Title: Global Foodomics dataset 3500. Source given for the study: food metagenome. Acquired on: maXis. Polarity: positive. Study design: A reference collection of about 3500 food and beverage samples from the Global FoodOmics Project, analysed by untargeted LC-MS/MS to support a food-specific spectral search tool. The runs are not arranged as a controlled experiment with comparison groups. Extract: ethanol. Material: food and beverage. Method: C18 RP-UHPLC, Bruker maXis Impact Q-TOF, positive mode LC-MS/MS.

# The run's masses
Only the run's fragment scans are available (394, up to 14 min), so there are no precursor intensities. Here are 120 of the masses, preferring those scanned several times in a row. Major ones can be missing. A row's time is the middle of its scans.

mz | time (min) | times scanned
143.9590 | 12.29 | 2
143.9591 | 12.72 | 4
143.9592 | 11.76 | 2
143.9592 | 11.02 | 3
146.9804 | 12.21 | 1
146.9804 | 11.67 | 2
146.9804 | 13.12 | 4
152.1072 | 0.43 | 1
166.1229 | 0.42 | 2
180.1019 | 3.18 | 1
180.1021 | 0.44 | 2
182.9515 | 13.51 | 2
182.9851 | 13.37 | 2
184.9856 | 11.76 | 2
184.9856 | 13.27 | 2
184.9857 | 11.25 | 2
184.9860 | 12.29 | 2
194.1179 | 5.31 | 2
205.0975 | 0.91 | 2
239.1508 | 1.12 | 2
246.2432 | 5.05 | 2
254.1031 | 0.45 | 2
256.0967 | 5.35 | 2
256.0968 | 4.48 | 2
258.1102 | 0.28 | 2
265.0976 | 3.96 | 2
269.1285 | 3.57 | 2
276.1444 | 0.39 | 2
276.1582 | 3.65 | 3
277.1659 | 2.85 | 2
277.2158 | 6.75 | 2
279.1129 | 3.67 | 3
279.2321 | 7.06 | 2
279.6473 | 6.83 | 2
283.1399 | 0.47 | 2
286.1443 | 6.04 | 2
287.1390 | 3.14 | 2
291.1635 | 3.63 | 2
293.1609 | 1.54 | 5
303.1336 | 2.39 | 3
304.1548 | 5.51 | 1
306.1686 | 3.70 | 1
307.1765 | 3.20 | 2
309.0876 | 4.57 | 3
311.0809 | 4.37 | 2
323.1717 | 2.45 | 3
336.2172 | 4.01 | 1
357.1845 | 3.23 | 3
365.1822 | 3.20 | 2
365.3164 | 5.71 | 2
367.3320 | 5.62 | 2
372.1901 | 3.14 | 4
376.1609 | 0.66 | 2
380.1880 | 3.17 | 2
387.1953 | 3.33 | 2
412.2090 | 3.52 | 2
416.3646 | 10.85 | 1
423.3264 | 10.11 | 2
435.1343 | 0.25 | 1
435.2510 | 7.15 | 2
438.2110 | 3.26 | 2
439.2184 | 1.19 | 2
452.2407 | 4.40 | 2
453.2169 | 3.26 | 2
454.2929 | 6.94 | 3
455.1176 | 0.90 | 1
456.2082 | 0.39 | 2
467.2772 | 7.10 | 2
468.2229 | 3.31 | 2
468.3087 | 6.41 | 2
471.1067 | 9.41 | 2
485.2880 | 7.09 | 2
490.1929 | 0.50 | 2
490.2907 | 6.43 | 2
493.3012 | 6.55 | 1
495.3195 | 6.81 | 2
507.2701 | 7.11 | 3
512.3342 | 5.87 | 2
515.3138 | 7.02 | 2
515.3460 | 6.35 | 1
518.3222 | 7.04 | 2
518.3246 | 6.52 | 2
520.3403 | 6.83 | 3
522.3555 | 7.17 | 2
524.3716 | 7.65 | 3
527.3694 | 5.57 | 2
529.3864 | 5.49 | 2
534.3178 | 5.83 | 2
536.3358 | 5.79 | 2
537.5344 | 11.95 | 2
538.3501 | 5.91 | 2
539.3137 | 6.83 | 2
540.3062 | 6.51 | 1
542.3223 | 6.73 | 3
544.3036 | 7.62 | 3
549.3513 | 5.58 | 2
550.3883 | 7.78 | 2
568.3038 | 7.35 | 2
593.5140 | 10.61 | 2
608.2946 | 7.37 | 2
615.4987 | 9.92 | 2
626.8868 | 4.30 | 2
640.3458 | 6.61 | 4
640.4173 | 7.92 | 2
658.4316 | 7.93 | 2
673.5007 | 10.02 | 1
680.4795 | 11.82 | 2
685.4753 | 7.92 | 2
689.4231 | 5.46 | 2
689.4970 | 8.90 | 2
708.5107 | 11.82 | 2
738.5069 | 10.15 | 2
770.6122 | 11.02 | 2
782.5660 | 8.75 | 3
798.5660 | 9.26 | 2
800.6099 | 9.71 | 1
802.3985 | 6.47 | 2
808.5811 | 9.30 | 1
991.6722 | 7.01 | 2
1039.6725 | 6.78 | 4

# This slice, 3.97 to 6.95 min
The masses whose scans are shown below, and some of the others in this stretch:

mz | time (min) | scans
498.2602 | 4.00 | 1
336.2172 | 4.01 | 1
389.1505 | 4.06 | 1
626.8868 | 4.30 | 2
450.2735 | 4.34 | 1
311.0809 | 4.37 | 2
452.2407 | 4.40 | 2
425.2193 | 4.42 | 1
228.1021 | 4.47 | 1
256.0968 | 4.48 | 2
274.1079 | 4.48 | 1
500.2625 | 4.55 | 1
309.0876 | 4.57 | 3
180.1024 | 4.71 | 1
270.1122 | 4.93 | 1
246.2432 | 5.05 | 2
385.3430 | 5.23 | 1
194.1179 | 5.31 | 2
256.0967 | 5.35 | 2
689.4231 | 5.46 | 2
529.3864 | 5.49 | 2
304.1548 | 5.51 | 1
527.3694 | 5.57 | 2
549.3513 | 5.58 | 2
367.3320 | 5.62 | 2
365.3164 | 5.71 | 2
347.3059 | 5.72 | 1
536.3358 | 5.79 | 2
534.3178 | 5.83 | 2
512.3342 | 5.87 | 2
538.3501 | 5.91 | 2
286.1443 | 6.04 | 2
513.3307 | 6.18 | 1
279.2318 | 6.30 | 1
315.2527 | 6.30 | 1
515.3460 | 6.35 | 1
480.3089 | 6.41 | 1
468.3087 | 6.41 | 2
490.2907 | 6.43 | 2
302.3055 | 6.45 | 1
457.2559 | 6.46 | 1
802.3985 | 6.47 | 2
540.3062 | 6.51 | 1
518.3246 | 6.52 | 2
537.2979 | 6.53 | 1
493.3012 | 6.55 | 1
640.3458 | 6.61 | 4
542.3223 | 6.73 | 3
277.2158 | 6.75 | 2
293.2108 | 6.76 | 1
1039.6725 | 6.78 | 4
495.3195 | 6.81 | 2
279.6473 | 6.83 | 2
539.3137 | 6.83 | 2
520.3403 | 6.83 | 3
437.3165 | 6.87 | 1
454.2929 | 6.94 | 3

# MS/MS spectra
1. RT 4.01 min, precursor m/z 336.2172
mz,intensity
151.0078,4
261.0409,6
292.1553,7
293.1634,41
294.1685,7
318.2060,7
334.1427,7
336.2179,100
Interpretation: Best ion formula, uncertain: C19H30NO4+.
Assigned peaks:
  292.1553: C16H22NO4+ (loss of C3H8)
  293.1634: C16H23NO4+•
  318.2060: C19H28NO3+ (loss of H2O)
  336.2179: C19H30NO4+ precursor

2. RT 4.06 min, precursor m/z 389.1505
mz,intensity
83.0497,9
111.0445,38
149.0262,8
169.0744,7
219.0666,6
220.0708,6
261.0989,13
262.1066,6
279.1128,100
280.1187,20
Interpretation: Low-mass fragments fit 111.0445 C6H7O2+, 83.0497 C5H7O+. No confident formula. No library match.

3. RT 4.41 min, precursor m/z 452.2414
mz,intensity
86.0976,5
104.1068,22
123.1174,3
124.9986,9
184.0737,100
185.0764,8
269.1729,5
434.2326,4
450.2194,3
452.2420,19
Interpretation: Tentatively the lipid LPC 12:2;O (C20H38NO8P, [M+H]+).
Assigned peaks:
  86.0976: C5H12N+
  104.1068: C5H14NO+
  184.0737: C5H15NO4P+
  452.2420: C20H39NO8P+ precursor

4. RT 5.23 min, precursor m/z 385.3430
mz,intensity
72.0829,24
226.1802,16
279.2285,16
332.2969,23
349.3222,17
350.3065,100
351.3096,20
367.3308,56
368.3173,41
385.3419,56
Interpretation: Mass differences fit NH3 to 368.3173, H2O + NH3 to 350.3065, 2 H2O to 349.3222. No confident formula. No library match.

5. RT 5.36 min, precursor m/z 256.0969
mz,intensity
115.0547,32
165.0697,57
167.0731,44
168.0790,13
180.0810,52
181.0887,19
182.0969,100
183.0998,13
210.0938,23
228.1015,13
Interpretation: C15H14NO3+; most likely C15H13NO3 as [M+H]+. No structure assigned.
Assigned peaks:
  115.0547: C9H7+ (loss of C6H7NO3)
  165.0697: C13H9+ (loss of C2H5NO3)
  167.0731: C12H9N+•
  180.0810: C13H10N+ (loss of C2H4O3)
  181.0887: C13H11N+•
  182.0969: C13H12N+ (loss of C2H2O3)
Ranked candidates for C15H13NO3 [M+H]+:
  O=Cc1ccc2n1C(Cc1ccccc1)C(=O)OC2: 0.37
  O=C(O)Cc1cc2c([nH]1)C(=O)c1ccccc1CC2: 0.04
  other: 0.59

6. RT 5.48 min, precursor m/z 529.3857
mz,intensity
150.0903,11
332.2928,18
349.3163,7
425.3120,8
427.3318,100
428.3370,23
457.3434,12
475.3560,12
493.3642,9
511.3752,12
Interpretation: Best ion formula, uncertain: C28H53N2O7+.
Assigned peaks:
  427.3318: C27H43N2O2+
  457.3434: C28H45N2O3+
  475.3560: C28H47N2O4+ (loss of 3 H2O)
  493.3642: C28H49N2O5+ (loss of 2 H2O)
  511.3752: C28H51N2O6+ (loss of H2O)

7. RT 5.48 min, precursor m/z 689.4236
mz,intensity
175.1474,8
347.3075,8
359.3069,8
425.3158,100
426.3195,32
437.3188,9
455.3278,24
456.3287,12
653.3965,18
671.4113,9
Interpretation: Formula C34H51F3N10O2 ([M+H]+), rings plus double bonds: 13. No structure assigned.
Assigned peaks:
  437.3188: C28H41N2O2+
  455.3278: C21H40FN8O2+
  653.3965: C34H49F2N9O2+•
  671.4113: C34H50F3N10O+ (loss of H2O)

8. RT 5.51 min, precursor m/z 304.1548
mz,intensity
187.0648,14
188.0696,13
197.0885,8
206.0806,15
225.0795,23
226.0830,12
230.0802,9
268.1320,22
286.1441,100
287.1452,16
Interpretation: C17H22NO4+; most likely C17H21NO4 as [M+H]+. No structure assigned.
Assigned peaks:
  225.0795: C14H11NO2+•
  286.1441: C17H20NO3+ (loss of H2O)
Ranked candidates for C17H21NO4 [M+H]+:
  Hydromorphinol, CN1CCC23c4c5ccc(O)c4OC2C(O)CCC3(O)C1C5: 0.32
  nor-6-Oxycodol, COc1ccc2c3c1OC1C(O)CCC4(O)C(C2)NCCC314: 0.04
  other: 0.64

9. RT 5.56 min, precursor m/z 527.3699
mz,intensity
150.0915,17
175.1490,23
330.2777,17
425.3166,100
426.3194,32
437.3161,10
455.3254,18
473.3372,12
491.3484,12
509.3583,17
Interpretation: C28H51N2O7+; most likely C28H50N2O7 as [M+H]+. No structure assigned.
Assigned peaks:
  150.0915: C9H12NO+
  175.1490: C13H19+
  425.3166: C27H41N2O2+
  437.3161: C28H41N2O2+
  455.3254: C25H45NO6+•
  473.3372: C28H45N2O4+ (loss of 3 H2O)
  491.3484: C28H47N2O5+ (loss of 2 H2O)
  509.3583: C28H49N2O6+ (loss of H2O)

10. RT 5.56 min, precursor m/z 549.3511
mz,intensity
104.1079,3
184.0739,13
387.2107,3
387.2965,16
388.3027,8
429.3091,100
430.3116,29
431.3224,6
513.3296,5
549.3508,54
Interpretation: Comes out with scan 9, and the two masses fit one molecule, C28H50N2O7, as [M+H]+ there and [M+Na]+ here. That would make the ion C28H50N2NaO7+.
Assigned peaks:
  429.3091: C24H42N2NaO3+ (loss of C4H8O4)
  549.3508: C28H50N2NaO7+ precursor

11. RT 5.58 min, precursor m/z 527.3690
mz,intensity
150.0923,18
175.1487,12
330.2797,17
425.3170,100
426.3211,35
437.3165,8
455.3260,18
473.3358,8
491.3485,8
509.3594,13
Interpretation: C28H51N2O7+; most likely C28H50N2O7 as [M+H]+. No structure assigned.
Assigned peaks:
  150.0923: C9H12NO+
  175.1487: C13H19+
  330.2797: C22H36NO+ (loss of C6H15NO6)
  425.3170: C27H41N2O2+
  437.3165: C28H41N2O2+
  455.3260: C25H45NO6+•
  491.3485: C28H47N2O5+ (loss of 2 H2O)
  509.3594: C28H49N2O6+ (loss of H2O)

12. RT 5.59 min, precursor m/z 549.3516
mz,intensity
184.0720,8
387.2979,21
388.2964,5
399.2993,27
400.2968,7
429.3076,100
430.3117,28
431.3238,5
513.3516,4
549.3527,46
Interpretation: Comes out with scan 9, and together they fit one molecule, C28H50N2O7, as [M+H]+ there and [M+Na]+ here. That would make the ion C28H50N2NaO7+.
Assigned peaks:
  387.2979: C22H40N2NaO2+ (loss of C6H10O5)
  399.2993: C23H40N2NaO2+ (loss of C5H10O5)
  431.3238: C24H44N2NaO3+ (loss of C4H6O4)
  549.3527: C28H50N2NaO7+ precursor

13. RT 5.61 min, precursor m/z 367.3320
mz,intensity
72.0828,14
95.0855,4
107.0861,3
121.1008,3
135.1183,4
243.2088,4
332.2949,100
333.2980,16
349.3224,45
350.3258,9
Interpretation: C22H43N2O2+; most likely C22H42N2O2 as [M+H]+. No structure assigned.
Assigned peaks:
  95.0855: C7H11+
  332.2949: C22H38NO+ (loss of H2O + NH3)
  349.3224: C22H41N2O+ (loss of H2O)

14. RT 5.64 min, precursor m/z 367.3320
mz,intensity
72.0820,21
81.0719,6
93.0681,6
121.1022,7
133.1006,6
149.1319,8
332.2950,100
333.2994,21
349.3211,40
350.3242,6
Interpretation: C22H43N2O2+; most likely C22H42N2O2 as [M+H]+. No structure assigned. A better scan would help confirm this.
Assigned peaks:
  121.1022: C9H13+
  133.1006: C10H13+
  149.1319: C11H17+
  332.2950: C22H38NO+ (loss of H2O + NH3)
  349.3211: C22H41N2O+ (loss of H2O)

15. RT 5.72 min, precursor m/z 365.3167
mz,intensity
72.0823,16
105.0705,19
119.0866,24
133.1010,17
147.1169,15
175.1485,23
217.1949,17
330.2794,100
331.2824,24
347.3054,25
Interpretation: Tentatively the lipid FA 18:3;O amide of putrescine (C22H40N2O2, [M+H]+).
Assigned peaks:
  105.0705: C8H9+
  119.0866: C9H11+
  133.1010: C10H13+
  147.1169: C11H15+
  175.1485: C13H19+ (loss of C9H22N2O2)
  217.1949: C16H25+ (loss of C6H16N2O2)
  330.2794: C22H36NO+ (loss of H2O + NH3)
  347.3054: C22H39N2O+ (loss of H2O)

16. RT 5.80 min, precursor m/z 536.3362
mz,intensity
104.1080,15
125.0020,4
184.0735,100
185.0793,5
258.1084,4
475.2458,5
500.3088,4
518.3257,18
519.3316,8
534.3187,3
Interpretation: C26H51NO8P+; most likely C26H50NO8P as [M+H]+. No structure assigned. Likely class: Glycerophospholipids.
Assigned peaks:
  104.1080: C5H14NO+
  184.0735: C5H15NO4P+
  518.3257: C26H49NO7P+ (loss of H2O)

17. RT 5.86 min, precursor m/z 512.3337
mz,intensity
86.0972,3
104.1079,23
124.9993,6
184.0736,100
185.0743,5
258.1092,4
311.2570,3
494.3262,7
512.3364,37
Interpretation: Tentatively the lipid LPC 16:0;O (C24H50NO8P, [M+H]+).
Assigned peaks:
  104.1079: C5H14NO+
  124.9993: C2H6O4P+
  184.0736: C5H15NO4P+
  494.3262: C24H49NO7P+ (loss of H2O)
  512.3364: C24H51NO8P+ precursor

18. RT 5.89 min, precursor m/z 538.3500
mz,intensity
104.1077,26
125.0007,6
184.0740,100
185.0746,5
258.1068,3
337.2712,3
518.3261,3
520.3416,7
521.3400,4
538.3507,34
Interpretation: C26H53NO8P+; most likely C26H52NO8P as [M+H]+. No structure assigned. Likely class: Glycerophospholipids.
Assigned peaks:
  104.1077: C5H14NO+
  125.0007: C2H6O4P+
  184.0740: C5H15NO4P+
  520.3416: C26H51NO7P+ (loss of H2O)
  538.3507: C26H53NO8P+ precursor

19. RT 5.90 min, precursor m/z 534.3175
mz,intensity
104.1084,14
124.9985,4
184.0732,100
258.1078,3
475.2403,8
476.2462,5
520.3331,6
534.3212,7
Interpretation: Elutes with scan 17, and the two masses fit one molecule, C24H50NO8P, as [M+H]+ there and [M+Na]+ here. From this scan alone: Tentatively the lipid PC 18:2 (C26H48NO8P, [M+H]+). A better scan would help confirm this.
Assigned peaks:
  184.0732: C5H15NO4P+
  534.3212: C26H49NO8P+ precursor

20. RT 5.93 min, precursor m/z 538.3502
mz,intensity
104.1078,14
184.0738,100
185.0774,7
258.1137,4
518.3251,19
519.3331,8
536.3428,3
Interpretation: C26H53NO8P+; most likely C26H52NO8P as [M+H]+. No structure assigned.
Assigned peaks:
  104.1078: C5H14NO+
  184.0738: C5H15NO4P+

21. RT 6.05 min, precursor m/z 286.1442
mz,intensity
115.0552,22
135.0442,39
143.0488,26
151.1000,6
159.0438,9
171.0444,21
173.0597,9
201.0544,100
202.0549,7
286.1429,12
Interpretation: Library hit: Piperine; C17H19NO3; [M+H]+; c1cc2c(cc1C=CC=CC(=O)N1CCCCC1)OCO2. Class: Alkaloids and derivatives.
Assigned peaks:
  115.0552: C9H7+ (loss of C8H13NO3)
  135.0442: C8H7O2+ (loss of C9H13NO)
  143.0488: C10H7O+ (loss of C7H13NO2)
  159.0438: C10H7O2+ (loss of C7H13NO)
  171.0444: C11H7O2+ (loss of C6H13NO)
  173.0597: C11H9O2+ (loss of C6H11NO)
  201.0544: C12H9O3+ (loss of C5H11N)
  286.1429: C17H20NO3+ precursor

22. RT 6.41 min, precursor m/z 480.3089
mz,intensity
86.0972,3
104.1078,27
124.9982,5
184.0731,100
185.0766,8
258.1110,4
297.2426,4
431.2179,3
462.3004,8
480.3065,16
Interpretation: LPC 15:1, C23H46NO7P, [M+H]+; lysophosphatidylcholine by its class-specific fragments.
Assigned peaks:
  104.1078: C5H14NO+
  184.0731: C5H15NO4P+
  258.1110: C8H21NO6P+
  462.3004: C23H45NO6P+ (loss of H2O)
  480.3065: C23H47NO7P+ precursor

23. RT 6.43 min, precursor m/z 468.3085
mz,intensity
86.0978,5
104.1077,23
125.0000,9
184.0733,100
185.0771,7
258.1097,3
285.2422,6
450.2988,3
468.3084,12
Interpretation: LPC 14:0, C22H46NO7P, [M+H]+; lysophosphatidylcholine by its class-specific fragments. Branching and the place of the chain on the backbone are not determined.
Assigned peaks:
  104.1077: C5H14NO+
  125.0000: C2H6O4P+
  184.0733: C5H15NO4P+
  285.2422: C17H33O3+ (loss of C5H14NO4P)
  468.3084: C22H47NO7P+ precursor

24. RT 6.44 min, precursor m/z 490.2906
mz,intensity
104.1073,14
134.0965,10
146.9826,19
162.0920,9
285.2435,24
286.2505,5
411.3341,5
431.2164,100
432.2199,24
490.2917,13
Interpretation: Elutes with scan 23, and the two masses fit one molecule, C22H46NO7P, as [M+H]+ there and [M+Na]+ here. Level 3: C22H46NO7P | [M+Na]+ | LPC 14:0 or isomer.
Assigned peaks:
  104.1073: C5H14NO+
  146.9826: C2H5NaO4P+
  285.2435: C17H33O3+
  431.2164: C19H37NaO7P+ (loss of C3H9N)
  490.2917: C22H46NNaO7P+ precursor

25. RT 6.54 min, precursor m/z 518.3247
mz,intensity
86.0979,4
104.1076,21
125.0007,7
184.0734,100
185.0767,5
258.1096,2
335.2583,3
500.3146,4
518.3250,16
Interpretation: Lipid: LPC 18:3 (C26H48NO7P, [M+H]+).
Assigned peaks:
  104.1076: C5H14NO+
  125.0007: C2H6O4P+
  184.0734: C5H15NO4P+
  518.3250: C26H49NO7P+ precursor

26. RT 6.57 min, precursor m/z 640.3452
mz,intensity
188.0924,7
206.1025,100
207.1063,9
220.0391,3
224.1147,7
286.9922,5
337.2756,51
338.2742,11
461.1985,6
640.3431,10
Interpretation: Tentatively CCCCCC=CCC=CCCCCCCCC(=O)OCC(O)COP(=O)(O)OCCNCC1(O)OCC(O)C(O)C1O or a related isomer (C29H54NO12P, [M+H]+). Likely class: Glycerophospholipids. A better scan would help confirm this.
Assigned peaks:
  188.0924: C8H14NO4+
  206.1025: C8H16NO5+
  337.2756: C21H37O3+
  640.3431: C29H55NO12P+ precursor
Ranked candidates for C29H54NO12P [M+H]+:
  CCCCCC=CCC=CCCCCCCCC(=O)OCC(O)COP(=O)(O)OCCNCC1(O)OCC(O)C(O)C1O: 0.40
  CCCCCC=CCC=CCCCCCCCC(=O)OC(CO)COP(=O)(O)OCCNCC1(O)OCC(O)C(O)C1O: 0.25
  Hexosyl LPE 18:2, CCCCCC=CCC=CCCCCCCCC(=O)OC(CO)COP(=O)(O)OCCNC1OC(CO)C(O)C(O)C1O: 0.05
  other: 0.30

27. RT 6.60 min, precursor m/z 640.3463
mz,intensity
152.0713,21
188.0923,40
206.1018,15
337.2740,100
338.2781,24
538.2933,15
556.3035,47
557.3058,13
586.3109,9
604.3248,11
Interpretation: C29H55NO12P+; most likely C29H54NO12P as [M+H]+. No structure assigned. Likely class: Glycerophospholipids.
Assigned peaks:
  152.0713: C8H10NO2+
  188.0923: C8H14NO4+
  206.1018: C8H16NO5+
  337.2740: C21H37O3+
  538.2933: C28H45NO7P+
  556.3035: C28H47NO8P+
  604.3248: C29H51NO10P+ (loss of 2 H2O)
Ranked candidates for C29H54NO12P [M+H]+:
  CCCCCC=CCC=CCCCCCCCC(=O)OCC(O)COP(=O)(O)OCCNCC1(O)OCC(O)C(O)C1O: 0.44
  CCCCCC=CCC=CCCCCCCCC(=O)OC(CO)COP(=O)(O)OCCNCC1(O)OCC(O)C(O)C1O: 0.27
  Hexosyl LPE 18:2, CCCCCC=CCC=CCCCCCCCC(=O)OC(CO)COP(=O)(O)OCCNC1OC(CO)C(O)C(O)C1O: 0.06
  other: 0.23

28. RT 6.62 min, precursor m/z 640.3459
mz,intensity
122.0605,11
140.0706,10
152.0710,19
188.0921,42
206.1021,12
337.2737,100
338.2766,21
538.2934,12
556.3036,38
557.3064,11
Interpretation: C29H55NO12P+; most likely C29H54NO12P as [M+H]+. No structure assigned. Likely class: Glycerophospholipids.
Assigned peaks:
  122.0605: C7H8NO+
  140.0706: C7H10NO2+
  152.0710: C8H10NO2+
  188.0921: C8H14NO4+
  206.1021: C8H16NO5+
  337.2737: C21H37O3+
  538.2934: C28H45NO7P+
  556.3036: C28H47NO8P+
Ranked candidates for C29H54NO12P [M+H]+:
  CCCCCC=CCC=CCCCCCCCC(=O)OCC(O)COP(=O)(O)OCCNCC1(O)OCC(O)C(O)C1O: 0.44
  CCCCCC=CCC=CCCCCCCCC(=O)OC(CO)COP(=O)(O)OCCNCC1(O)OCC(O)C(O)C1O: 0.27
  Hexosyl LPE 18:2, CCCCCC=CCC=CCCCCCCCC(=O)OC(CO)COP(=O)(O)OCCNC1OC(CO)C(O)C(O)C1O: 0.06
  other: 0.23

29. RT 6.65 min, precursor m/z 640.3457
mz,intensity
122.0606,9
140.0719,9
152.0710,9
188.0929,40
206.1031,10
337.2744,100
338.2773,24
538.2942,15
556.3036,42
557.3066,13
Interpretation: C29H55NO12P+; most likely C29H54NO12P as [M+H]+. No structure assigned. Likely class: Glycerophospholipids.
Assigned peaks:
  122.0606: C7H8NO+
  140.0719: C7H10NO2+
  152.0710: C8H10NO2+
  188.0929: C8H14NO4+
  206.1031: C8H16NO5+
  337.2744: C21H37O3+
  538.2942: C28H45NO7P+
  556.3036: C28H47NO8P+
Ranked candidates for C29H54NO12P [M+H]+:
  CCCCCC=CCC=CCCCCCCCC(=O)OCC(O)COP(=O)(O)OCCNCC1(O)OCC(O)C(O)C1O: 0.44
  CCCCCC=CCC=CCCCCCCCC(=O)OC(CO)COP(=O)(O)OCCNCC1(O)OCC(O)C(O)C1O: 0.27
  Hexosyl LPE 18:2, CCCCCC=CCC=CCCCCCCCC(=O)OC(CO)COP(=O)(O)OCCNC1OC(CO)C(O)C(O)C1O: 0.06
  other: 0.23

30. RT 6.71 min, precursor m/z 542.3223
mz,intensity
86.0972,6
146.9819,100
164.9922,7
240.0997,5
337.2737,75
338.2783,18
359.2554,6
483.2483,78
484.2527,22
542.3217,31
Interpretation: C26H50NNaO7P+; most likely C26H50NO7P as [M+Na]+. No structure assigned. Likely class: Glycerophospholipids.
Assigned peaks:
  86.0972: C5H12N+
  146.9819: C2H5NaO4P+
  164.9922: C2H7NaO5P+
  337.2737: C21H37O3+
  359.2554: C21H36NaO3+ (loss of C5H14NO4P)
  483.2483: C23H41NaO7P+ (loss of C3H9N)
  542.3217: C26H50NNaO7P+ precursor

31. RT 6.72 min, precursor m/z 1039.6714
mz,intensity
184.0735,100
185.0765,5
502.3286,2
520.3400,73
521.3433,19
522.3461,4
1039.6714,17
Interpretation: Appears at about the same time as scan 30, and the two masses fit one molecule, C26H50NO7P, as [M+Na]+ there and [2M+H]+ here. The ion is then C52H101N2O14P2+.
Assigned peaks:
  184.0735: C5H15NO4P+
  1039.6714: C52H101N2O14P2+ precursor

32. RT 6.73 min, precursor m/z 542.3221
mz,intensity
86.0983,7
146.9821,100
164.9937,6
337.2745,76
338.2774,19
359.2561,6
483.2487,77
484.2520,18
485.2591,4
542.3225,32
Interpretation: C26H50NNaO7P+; most likely C26H50NO7P as [M+Na]+. No structure assigned. Likely class: Glycerophospholipids.
Assigned peaks:
  146.9821: C2H5NaO4P+
  164.9937: C2H7NaO5P+
  337.2745: C21H37O3+
  359.2561: C21H36NaO3+ (loss of C5H14NO4P)
  483.2487: C23H41NaO7P+ (loss of C3H9N)
  542.3225: C26H50NNaO7P+ precursor

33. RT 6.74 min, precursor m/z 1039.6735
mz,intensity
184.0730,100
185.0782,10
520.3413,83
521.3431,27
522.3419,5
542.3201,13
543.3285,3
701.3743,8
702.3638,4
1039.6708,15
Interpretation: Elutes with scan 30, and the two masses fit one molecule, C26H50NO7P, as [M+Na]+ there and [2M+H]+ here. That would make the ion C52H101N2O14P2+.

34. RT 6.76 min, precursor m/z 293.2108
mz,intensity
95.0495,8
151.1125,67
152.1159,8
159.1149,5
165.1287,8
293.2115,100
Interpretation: Ion formula C18H29O3+; adduct and structure open.
Assigned peaks:
  95.0495: C6H7O+ (loss of C12H22O2)
  151.1125: C10H15O+ (loss of C8H14O2)
  165.1287: C11H17O+ (loss of C7H12O2)
  293.2115: C18H29O3+ precursor
Ranked candidates for C18H28O3 [M+H]+:
  FA 18:4+1O, CCC=CCC1C(=O)C=CC1CCCCCCCC(=O)O: 0.07
  12,13(S)-EOTrE, CCC=CCC1OC1=CC=CCCCCCCCC(=O)O: 0.04
  other: 0.89

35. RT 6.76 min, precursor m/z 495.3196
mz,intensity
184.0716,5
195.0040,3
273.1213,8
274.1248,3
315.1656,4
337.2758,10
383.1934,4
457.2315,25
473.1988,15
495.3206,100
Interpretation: Ion formula C23H48N2O7P+; adduct and structure open. This ion alone may not settle the call.

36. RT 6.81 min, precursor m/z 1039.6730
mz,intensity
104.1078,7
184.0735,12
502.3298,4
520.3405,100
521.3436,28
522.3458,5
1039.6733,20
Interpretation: Appears at about the same time as scan 30, and the two masses fit one molecule, C26H50NO7P, as [M+Na]+ there and [2M+H]+ here. The ion is then C52H101N2O14P2+.

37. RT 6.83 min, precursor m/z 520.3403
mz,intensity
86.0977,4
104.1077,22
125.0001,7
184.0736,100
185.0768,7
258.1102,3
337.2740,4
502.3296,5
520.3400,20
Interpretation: [M+H]+ of LPC 18:2, C26H50NO7P (rule-based lipid annotation).
Assigned peaks:
  104.1077: C5H14NO+
  125.0001: C2H6O4P+
  184.0736: C5H15NO4P+
  502.3296: C26H49NO6P+ (loss of H2O)
  520.3400: C26H51NO7P+ precursor

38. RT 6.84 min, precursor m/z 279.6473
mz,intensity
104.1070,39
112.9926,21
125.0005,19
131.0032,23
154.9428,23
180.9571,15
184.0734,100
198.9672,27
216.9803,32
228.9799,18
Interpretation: Likely inorganic or metal-containing ion. A better scan would help confirm this.

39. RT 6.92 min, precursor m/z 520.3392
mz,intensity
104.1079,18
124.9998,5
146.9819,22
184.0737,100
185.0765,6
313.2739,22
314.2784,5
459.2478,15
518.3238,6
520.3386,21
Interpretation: Tentatively the lipid LPC 18:2 (C26H50NO7P, [M+H]+).
Assigned peaks:
  104.1079: C5H14NO+
  124.9998: C2H6O4P+
  184.0737: C5H15NO4P+
  313.2739: C19H37O3+
  520.3386: C26H51NO7P+ precursor

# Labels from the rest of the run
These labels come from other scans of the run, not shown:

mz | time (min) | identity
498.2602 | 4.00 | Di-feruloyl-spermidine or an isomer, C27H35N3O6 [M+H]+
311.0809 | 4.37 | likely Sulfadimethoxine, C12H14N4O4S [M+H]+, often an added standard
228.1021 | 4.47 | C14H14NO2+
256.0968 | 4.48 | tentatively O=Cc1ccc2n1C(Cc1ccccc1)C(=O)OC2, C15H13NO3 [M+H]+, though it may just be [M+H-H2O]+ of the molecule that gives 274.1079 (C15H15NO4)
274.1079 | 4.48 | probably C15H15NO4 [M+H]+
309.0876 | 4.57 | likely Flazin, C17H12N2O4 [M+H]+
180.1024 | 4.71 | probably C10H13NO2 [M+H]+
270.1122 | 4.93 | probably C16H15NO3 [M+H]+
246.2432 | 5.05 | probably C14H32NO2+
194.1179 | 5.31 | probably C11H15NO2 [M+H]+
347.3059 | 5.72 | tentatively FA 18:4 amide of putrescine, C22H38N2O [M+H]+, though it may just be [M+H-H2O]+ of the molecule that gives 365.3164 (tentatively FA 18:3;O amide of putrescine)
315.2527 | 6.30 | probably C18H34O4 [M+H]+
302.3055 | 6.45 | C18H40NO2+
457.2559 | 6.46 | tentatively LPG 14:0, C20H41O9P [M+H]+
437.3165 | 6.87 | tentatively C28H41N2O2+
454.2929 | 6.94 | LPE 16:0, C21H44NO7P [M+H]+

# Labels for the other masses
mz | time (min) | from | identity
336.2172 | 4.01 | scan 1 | tentatively C19H30NO4+
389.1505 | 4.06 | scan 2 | unlabelled
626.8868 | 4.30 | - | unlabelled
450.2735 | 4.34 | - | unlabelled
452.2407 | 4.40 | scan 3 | tentatively LPC 12:2;O, C20H38NO8P [M+H]+
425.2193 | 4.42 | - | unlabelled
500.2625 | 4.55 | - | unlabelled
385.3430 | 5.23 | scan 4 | unlabelled
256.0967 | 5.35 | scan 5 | probably C15H13NO3 [M+H]+
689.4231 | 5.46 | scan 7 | probably C34H51F3N10O2 [M+H]+
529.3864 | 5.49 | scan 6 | tentatively C28H53N2O7+
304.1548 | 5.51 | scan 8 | probably C17H21NO4 [M+H]+
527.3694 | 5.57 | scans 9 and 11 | probably C28H50N2O7 [M+H]+
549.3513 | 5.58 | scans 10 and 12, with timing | probably [M+Na]+ of the molecule that gives 527.3694 (C28H50N2O7)
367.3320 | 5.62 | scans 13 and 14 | probably C22H42N2O2 [M+H]+
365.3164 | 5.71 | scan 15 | tentatively FA 18:3;O amide of putrescine, C22H40N2O2 [M+H]+
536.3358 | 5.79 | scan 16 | probably C26H50NO8P [M+H]+
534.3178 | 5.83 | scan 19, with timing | tentatively PC 18:2, C26H48NO8P [M+H]+, though it may just be [M+Na]+ of the molecule that gives 512.3342 (tentatively LPC 16:0;O)
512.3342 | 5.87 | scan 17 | tentatively LPC 16:0;O, C24H50NO8P [M+H]+
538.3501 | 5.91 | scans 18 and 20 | probably C26H52NO8P [M+H]+
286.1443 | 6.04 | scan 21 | putatively Piperine, C17H19NO3 [M+H]+
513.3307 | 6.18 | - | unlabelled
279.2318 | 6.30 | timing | probably [M+H-2H2O]+ of the molecule that gives 315.2527 (C18H34O4)
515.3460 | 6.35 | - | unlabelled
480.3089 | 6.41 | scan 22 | LPC 15:1, C23H46NO7P [M+H]+
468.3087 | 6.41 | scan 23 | LPC 14:0, C22H46NO7P [M+H]+
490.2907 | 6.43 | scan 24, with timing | probably [M+Na]+ of the molecule that gives 468.3087 (LPC 14:0)
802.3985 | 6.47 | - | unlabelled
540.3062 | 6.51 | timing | probably [M+Na]+ of the molecule that gives 518.3246 (LPC 18:3)
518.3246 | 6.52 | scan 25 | LPC 18:3, C26H48NO7P [M+H]+
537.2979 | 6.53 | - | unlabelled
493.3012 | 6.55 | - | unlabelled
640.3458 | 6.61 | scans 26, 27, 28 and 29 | tentatively CCCCCC=CCC=CCCCCCCCC(=O)OCC(O)COP(=O)(O)OCCNCC1(O)OCC(O)C(O)C1O or an isomer, C29H54NO12P [M+H]+
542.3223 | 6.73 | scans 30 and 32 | probably C26H50NO7P [M+Na]+
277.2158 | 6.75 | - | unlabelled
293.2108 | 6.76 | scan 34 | C18H29O3+
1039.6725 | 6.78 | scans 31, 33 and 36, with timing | probably [2M+H]+ of the molecule that gives 520.3403 (LPC 18:2)
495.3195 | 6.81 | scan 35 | probably C23H48N2O7P+
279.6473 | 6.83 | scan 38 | probably an inorganic or metal-containing ion
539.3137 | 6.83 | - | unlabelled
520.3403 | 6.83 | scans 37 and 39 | LPC 18:2, C26H50NO7P [M+H]+

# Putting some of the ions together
- At 5.57 min, 2 masses probably come from one molecule, C28H50N2O7: 527.3694 [M+H]+ and 549.3513 [M+Na]+.
- At 6.30 min, 2 masses probably come from one molecule, C18H34O4: 315.2527 [M+H]+ and 279.2318 [M+H-2H2O]+.
- At 6.41 min, 2 masses probably come from one molecule, LPC 14:0 (C22H46NO7P): 468.3087 [M+H]+ and 490.2907 [M+Na]+.
- At 6.52 min, 2 masses probably come from one molecule, LPC 18:3 (C26H48NO7P): 518.3246 [M+H]+ and 540.3062 [M+Na]+.
- At 6.83 min, 2 masses probably come from one molecule, LPC 18:2 (C26H50NO7P): 520.3403 [M+H]+ and 1039.6725 [2M+H]+.